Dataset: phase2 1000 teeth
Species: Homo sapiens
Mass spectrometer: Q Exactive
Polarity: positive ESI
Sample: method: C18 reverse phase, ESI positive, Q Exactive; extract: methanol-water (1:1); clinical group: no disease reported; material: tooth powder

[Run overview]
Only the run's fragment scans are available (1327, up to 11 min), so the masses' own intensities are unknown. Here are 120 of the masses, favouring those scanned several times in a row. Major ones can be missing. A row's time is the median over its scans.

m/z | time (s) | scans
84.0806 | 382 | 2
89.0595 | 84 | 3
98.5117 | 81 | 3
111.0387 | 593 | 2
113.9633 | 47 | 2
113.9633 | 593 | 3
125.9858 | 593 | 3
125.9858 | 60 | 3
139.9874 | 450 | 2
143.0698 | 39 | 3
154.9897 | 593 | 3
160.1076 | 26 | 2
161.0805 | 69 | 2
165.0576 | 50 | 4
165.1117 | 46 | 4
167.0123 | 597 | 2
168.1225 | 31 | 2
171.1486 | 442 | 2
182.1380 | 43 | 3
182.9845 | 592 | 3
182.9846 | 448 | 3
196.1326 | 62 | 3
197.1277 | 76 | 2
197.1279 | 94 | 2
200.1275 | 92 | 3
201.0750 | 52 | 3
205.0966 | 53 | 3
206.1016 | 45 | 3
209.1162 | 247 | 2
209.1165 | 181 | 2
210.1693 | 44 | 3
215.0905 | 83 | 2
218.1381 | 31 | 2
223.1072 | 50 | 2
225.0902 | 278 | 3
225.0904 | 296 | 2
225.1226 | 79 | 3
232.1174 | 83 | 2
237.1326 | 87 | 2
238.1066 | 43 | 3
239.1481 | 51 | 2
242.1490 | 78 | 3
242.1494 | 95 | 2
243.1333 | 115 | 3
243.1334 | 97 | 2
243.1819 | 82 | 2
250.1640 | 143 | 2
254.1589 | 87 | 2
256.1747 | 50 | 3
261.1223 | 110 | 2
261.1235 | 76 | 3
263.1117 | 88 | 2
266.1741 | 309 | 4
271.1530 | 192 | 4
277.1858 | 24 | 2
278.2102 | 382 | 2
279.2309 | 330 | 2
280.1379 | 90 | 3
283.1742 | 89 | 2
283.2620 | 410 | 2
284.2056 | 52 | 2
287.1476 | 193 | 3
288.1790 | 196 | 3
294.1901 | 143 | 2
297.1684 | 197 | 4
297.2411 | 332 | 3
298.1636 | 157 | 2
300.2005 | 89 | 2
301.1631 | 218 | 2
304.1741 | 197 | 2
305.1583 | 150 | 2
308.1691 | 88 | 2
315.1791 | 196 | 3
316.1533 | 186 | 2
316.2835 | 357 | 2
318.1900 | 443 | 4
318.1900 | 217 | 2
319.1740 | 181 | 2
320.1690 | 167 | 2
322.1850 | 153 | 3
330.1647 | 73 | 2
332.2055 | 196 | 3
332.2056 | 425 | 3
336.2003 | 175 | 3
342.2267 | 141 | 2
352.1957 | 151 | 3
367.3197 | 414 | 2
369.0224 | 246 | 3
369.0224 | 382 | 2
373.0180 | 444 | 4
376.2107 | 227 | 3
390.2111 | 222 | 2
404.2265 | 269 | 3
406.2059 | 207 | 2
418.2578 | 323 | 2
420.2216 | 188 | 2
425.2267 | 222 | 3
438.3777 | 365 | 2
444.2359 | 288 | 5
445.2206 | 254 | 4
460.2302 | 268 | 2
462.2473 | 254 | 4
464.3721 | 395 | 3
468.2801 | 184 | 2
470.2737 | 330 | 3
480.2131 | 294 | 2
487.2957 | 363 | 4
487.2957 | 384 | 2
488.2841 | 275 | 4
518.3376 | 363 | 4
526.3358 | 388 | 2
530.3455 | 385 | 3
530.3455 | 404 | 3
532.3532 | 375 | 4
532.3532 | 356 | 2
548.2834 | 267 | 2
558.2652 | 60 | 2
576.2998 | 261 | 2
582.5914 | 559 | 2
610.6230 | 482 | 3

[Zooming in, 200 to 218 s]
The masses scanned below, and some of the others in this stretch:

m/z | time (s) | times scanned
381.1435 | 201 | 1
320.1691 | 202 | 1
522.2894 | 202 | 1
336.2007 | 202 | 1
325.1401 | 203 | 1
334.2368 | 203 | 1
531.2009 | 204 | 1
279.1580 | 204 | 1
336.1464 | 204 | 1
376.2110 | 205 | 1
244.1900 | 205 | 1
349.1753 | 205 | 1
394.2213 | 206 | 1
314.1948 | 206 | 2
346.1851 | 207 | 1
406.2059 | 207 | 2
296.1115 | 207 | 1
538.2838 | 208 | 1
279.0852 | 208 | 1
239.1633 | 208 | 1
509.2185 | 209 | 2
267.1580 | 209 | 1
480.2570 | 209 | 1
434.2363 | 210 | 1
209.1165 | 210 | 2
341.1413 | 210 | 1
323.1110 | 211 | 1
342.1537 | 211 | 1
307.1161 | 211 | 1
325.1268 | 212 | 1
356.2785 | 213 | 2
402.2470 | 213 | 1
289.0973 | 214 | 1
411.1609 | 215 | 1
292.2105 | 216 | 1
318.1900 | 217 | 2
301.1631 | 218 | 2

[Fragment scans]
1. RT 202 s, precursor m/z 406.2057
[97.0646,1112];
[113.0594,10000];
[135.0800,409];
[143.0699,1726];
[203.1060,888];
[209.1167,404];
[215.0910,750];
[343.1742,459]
C18H32NO9+; most likely C18H28O9 as [M+NH4]+. No structure assigned. (p = 0.94). Likely class: Carboxylic acids and derivatives.
Peak assignments: 343.1742 C17H27O7+ (CH5NO2 lost) | 215.0910 C10H15O5+ (C8H17NO4 lost) | 209.1167 C12H17O3+ (C6H15NO6 lost) | 203.1060 C13H15O2+ | 143.0699 C7H11O3+ | 135.0800 C9H11O+ | 113.0594 C6H9O2+ | 97.0646 C6H9O+

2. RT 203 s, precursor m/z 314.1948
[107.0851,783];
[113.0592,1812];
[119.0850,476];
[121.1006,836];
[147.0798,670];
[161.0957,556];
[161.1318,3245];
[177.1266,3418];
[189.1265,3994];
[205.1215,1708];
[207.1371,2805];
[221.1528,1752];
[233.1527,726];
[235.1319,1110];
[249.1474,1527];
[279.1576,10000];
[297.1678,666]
Ion formula C16H28NO5+; adduct and structure open. (p = 0.99).
Peak assignments: 297.1678 C16H25O5+ (NH3 lost) | 279.1576 C16H23O4+ (H2O + NH3 lost) | 249.1474 C15H21O3+ | 235.1319 C14H19O3+ | 233.1527 C15H21O2+ | 221.1528 C14H21O2+ (C2H7NO3 lost) | 207.1371 C13H19O2+ (C3H9NO3 lost) | 205.1215 C13H17O2+ | 189.1265 C13H17O+ | 177.1266 C12H17O+ (C4H11NO4 lost) | 161.1318 C12H17+ (C4H11NO5 lost) | 161.0957 C11H13O+ | 147.0798 C10H11O+ | 121.1006 C9H13+ (C7H15NO5 lost) | 119.0850 C9H11+ (C7H17NO5 lost) | 113.0592 C6H9O2+ | 107.0851 C8H11+

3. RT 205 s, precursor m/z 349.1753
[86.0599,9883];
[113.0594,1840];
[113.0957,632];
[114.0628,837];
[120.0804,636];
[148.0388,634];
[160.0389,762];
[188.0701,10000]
C18H25N2O5+; most likely C18H24N2O5 as [M+H]+. No structure assigned. This scan alone may not settle the call. (p = 0.81).
Peak assignments: 188.0701 C11H10NO2+ (C7H15NO3 lost) | 160.0389 C9H6NO2+ (C9H19NO3 lost) | 148.0388 C8H6NO2+ | 120.0804 C8H10N+ | 113.0957 C7H13O+ | 113.0594 C6H9O2+ | 86.0599 C4H8NO+

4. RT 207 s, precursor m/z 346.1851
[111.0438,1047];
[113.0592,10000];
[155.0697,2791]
C16H28NO7+; most likely C16H24O7 as [M+NH4]+. No structure assigned. (p = 0.86).
Peak assignments: 155.0697 C8H11O3+ (C8H17NO4 lost) | 113.0592 C6H9O2+ | 111.0438 C6H7O2+

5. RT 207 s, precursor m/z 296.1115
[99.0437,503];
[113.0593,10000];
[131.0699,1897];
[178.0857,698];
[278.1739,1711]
Best ion formula, uncertain: C14H18NO6+. (p = 0.69).
Peak assignments: 178.0857 C10H12NO2+ (C4H6O4 lost) | 131.0699 C6H11O3+ (C8H7NO3 lost) | 113.0593 C6H9O2+ (C8H9NO4 lost) | 99.0437 C5H7O2+ (C9H11NO4 lost)
Possible structures for C14H14O6 [M+NH4]+ (probability): 0.32 2-[2-(2-methylprop-2-enoyloxy)ethoxycarbonyl]benzoic acid, C=C(C)C(=O)OCCOC(=O)c1ccccc1C(=O)O | 0.68 something else

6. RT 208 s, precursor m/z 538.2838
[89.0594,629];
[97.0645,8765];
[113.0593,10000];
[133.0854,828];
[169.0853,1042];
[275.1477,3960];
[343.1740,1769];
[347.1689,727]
C24H44NO12+; most likely C24H40O12 as [M+NH4]+. No structure assigned. (p = 0.86).
Peak assignments: 347.1689 C16H27O8+ (C8H17NO4 lost) | 343.1740 C17H27O7+ (C7H17NO5 lost) | 275.1477 C13H23O6+ | 169.0853 C9H13O3+ | 133.0854 C6H13O3+ | 113.0593 C6H9O2+ | 97.0645 C6H9O+ | 89.0594 C4H9O2+

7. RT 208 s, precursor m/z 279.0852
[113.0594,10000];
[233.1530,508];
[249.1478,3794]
Best ion formula, uncertain: C14H15O6+. (p = 0.60).
Peak assignments: 113.0594 C6H9O2+ (C8H6O4 lost)
Possible structures for C14H14O6 [M+H]+ (probability): 0.43 2-[2-(2-methylprop-2-enoyloxy)ethoxycarbonyl]benzoic acid, C=C(C)C(=O)OCCOC(=O)c1ccccc1C(=O)O | 0.57 something else

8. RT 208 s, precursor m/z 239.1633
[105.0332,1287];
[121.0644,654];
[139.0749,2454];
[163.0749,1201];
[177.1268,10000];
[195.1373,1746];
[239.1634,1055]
C14H23O3+; most likely C14H22O3 as [M+H]+. No structure assigned. (p = 0.85).
Peak assignments: 239.1634 C14H23O3+ (precursor) | 195.1373 C12H19O2+ (C2H4O lost) | 177.1268 C12H17O+ (C2H6O2 lost) | 139.0749 C8H11O2+ (C6H12O lost) | 121.0644 C8H9O+ (C6H14O2 lost) | 105.0332 C7H5O+

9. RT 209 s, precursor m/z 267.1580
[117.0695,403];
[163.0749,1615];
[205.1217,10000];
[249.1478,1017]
Ion formula C15H23O4+; adduct and structure open. (p = 1.00).
Peak assignments: 249.1478 C15H21O3+ (H2O lost) | 205.1217 C13H17O2+ (C2H6O2 lost) | 163.0749 C10H11O2+ (C5H12O2 lost) | 117.0695 C9H9+ (C6H14O4 lost)

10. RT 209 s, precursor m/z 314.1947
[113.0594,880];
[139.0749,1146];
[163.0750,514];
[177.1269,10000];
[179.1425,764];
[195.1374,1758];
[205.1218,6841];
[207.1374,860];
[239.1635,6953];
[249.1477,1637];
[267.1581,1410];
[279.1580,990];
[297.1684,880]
Best ion formula, uncertain: C16H28NO5+. (p = 0.85).
Peak assignments: 297.1684 C16H25O5+ (NH3 lost) | 279.1580 C16H23O4+ (H2O + NH3 lost) | 267.1581 C15H23O4+ (CH5NO lost) | 249.1477 C15H21O3+ | 239.1635 C14H23O3+ (C2H5NO2 lost) | 207.1374 C13H19O2+ (C3H9NO3 lost) | 205.1218 C13H17O2+ | 195.1374 C12H19O2+ (C4H9NO3 lost) | 179.1425 C12H19O+ (C4H9NO4 lost) | 177.1269 C12H17O+ (C4H11NO4 lost) | 163.0750 C10H11O2+ | 139.0749 C8H11O2+ (C8H17NO3 lost) | 113.0594 C6H9O2+

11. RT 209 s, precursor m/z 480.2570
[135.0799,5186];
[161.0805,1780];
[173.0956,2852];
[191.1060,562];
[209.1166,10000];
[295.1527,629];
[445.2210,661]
C25H38NO8+; most likely C25H34O8 as [M+NH4]+. No structure assigned. (p = 0.99).
Peak assignments: 445.2210 C25H33O7+ (H2O + NH3 lost) | 295.1527 C16H23O5+ (C9H15NO3 lost) | 209.1166 C12H17O3+ | 191.1060 C12H15O2+ | 173.0956 C12H13O+ | 161.0805 C7H13O4+ | 135.0799 C9H11O+

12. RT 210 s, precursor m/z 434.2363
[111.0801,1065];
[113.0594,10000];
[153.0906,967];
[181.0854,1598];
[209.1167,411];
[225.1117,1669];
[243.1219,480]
C20H36NO9+; most likely C20H32O9 as [M+NH4]+. No structure assigned. (p = 0.98).
Peak assignments: 243.1219 C12H19O5+ (C8H17NO4 lost) | 225.1117 C12H17O4+ | 209.1167 C12H17O3+ | 181.0854 C10H13O3+ | 153.0906 C9H13O2+ | 113.0594 C6H9O2+ | 111.0801 C7H11O+

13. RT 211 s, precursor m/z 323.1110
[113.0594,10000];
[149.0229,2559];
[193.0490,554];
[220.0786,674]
C16H19O7+; most likely C16H18O7 as [M+H]+. No structure assigned. (p = 0.73).
Peak assignments: 193.0490 C10H9O4+ (C6H10O3 lost) | 149.0229 C8H5O3+ (C8H14O4 lost) | 113.0594 C6H9O2+
Possible structures for C16H18O7 [M+H]+ (probability): 0.37 C=C(C)C(=O)OCCOC(=O)c1ccccc1C(=O)OCCO | 0.10 C=C(C)C(=O)C(O)COC(=O)c1ccccc1C(=O)OCCO | 0.09 C=C(C)C(=O)OCCOCCOC(=O)c1ccccc1C(=O)O | 0.05 C=C(C)C(=O)OCCOC(=O)c1ccccc1C(=O)OC(C)O | 0.39 something else

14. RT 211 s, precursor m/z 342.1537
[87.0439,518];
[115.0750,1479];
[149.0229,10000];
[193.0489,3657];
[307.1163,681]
C16H24NO7+; most likely C16H20O7 as [M+NH4]+. No structure assigned. (p = 0.99). Likely class: Benzene and substituted derivatives.
Peak assignments: 307.1163 C16H19O6+ (H2O + NH3 lost) | 193.0489 C10H9O4+ (C6H15NO3 lost) | 149.0229 C8H5O3+ (C8H19NO4 lost) | 115.0750 C6H11O2+ | 87.0439 C4H7O2+
Possible structures for C16H20O7 [M+NH4]+ (probability): 0.35 O=C1OCCOCCOCCOCCOC(=O)c2cccc1c2 | 0.03 C=COCCOCCOCCOC(=O)c1ccccc1C(=O)O (in silico) | 0.62 something else

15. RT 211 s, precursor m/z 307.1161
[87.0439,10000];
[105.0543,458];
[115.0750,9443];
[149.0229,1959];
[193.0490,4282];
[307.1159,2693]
Comes out with scan 14, and together they fit one molecule, C16H20O7, as [M+NH4]+ there and [M+H-H2O]+ here. So this ion is probably C16H19O6+.
Peak assignments: 307.1159 C16H19O6+ (precursor) | 193.0490 C10H9O4+ (C6H10O2 lost) | 149.0229 C8H5O3+ (C8H14O3 lost) | 115.0750 C6H11O2+ (C10H8O4 lost) | 105.0543 C4H9O3+ | 87.0439 C4H7O2+

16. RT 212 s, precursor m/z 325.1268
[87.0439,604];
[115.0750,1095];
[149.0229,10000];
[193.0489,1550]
Appears at about the same time as scan 14, and together they fit one molecule, C16H20O7, as [M+NH4]+ there and [M+H]+ here. That would make the ion C16H21O7+.
Peak assignments: 193.0489 C10H9O4+ (C6H12O3 lost) | 149.0229 C8H5O3+ (C8H16O4 lost) | 115.0750 C6H11O2+ | 87.0439 C4H7O2+
Possible structures for C16H20O7 [M+H]+ (probability): 0.46 O=C1OCCOCCOCCOCCOC(=O)c2cccc1c2 | 0.04 2-(5-carboxy-2-ethyl-4-hydroxypentoxy)carbonylbenzoic acid, CCC(COC(=O)c1ccccc1C(=O)O)CC(O)CC(=O)O | 0.50 something else

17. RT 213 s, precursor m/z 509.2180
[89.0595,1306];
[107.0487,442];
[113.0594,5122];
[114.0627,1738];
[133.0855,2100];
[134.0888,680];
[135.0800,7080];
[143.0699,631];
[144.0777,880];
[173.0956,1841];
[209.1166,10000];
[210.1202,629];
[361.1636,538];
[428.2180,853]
Low-mass fragments fit 143.0699 C7H11O3+, 135.0800 C9H11O+, 133.0855 C6H13O3+, 113.0594 C6H9O2+, 89.0595 C4H9O2+. Often a marker: 133.0855 (polyethylene glycol unit); isomers are possible. Tentative formulas, best first: C26H37O8S+, score 0.17.

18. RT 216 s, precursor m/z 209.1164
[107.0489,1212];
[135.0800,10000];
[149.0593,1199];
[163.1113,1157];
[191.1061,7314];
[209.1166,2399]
Ion formula C12H17O3+; adduct and structure open. This scan alone may not settle the call. (p = 0.94).
Peak assignments: 209.1166 C12H17O3+ (precursor) | 191.1061 C12H15O2+ (H2O lost) | 163.1113 C11H15O+ (CH2O2 lost) | 149.0593 C9H9O2+ (C3H8O lost) | 135.0800 C9H11O+ (C3H6O2 lost) | 107.0489 C7H7O+ (C5H10O2 lost)

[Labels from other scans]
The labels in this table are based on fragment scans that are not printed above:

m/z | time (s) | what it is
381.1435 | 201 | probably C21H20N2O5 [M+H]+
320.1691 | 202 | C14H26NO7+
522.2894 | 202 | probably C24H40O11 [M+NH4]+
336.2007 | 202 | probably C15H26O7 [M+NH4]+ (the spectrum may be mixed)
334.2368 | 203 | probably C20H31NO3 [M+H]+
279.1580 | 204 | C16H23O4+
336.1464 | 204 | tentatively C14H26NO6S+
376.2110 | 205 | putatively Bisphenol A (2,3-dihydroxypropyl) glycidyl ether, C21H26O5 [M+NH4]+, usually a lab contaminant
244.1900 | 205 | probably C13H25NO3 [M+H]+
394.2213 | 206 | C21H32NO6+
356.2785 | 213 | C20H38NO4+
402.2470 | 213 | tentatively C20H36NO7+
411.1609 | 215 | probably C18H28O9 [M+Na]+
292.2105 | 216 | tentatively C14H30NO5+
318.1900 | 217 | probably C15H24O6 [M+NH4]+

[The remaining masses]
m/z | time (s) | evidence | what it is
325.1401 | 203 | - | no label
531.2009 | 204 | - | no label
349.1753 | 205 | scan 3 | probably C18H24N2O5 [M+H]+
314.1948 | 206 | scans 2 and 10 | C16H28NO5+
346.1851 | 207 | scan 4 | probably C16H24O7 [M+NH4]+
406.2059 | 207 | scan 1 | probably C18H28O9 [M+NH4]+
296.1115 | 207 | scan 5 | tentatively C14H18NO6+
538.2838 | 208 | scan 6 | probably C24H40O12 [M+NH4]+
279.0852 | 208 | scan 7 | tentatively C14H15O6+
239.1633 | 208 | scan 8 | probably C14H22O3 [M+H]+
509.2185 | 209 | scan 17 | no label
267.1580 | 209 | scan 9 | C15H23O4+
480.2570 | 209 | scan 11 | probably C25H34O8 [M+NH4]+
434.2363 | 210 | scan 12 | probably C20H32O9 [M+NH4]+
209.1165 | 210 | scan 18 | probably C12H17O3+
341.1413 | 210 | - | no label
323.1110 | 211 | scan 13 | probably C16H18O7 [M+H]+
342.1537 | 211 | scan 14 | probably C16H20O7 [M+NH4]+
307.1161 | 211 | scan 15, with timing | probably [M+H-H2O]+ of the molecule that gives 342.1537 (C16H20O7)
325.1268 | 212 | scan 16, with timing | probably [M+H]+ of the molecule that gives 342.1537 (C16H20O7)
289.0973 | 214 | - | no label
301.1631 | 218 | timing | probably [M+H]+ of the molecule that gives 318.1900 (C15H24O6)

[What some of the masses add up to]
- At 211 s, 3 masses probably come from one molecule, C16H20O7: 342.1537 [M+NH4]+, 325.1268 [M+H]+ and 307.1161 [M+H-H2O]+.
- At 217 s, 2 masses probably come from one molecule, C15H24O6: 318.1900 [M+NH4]+ and 301.1631 [M+H]+.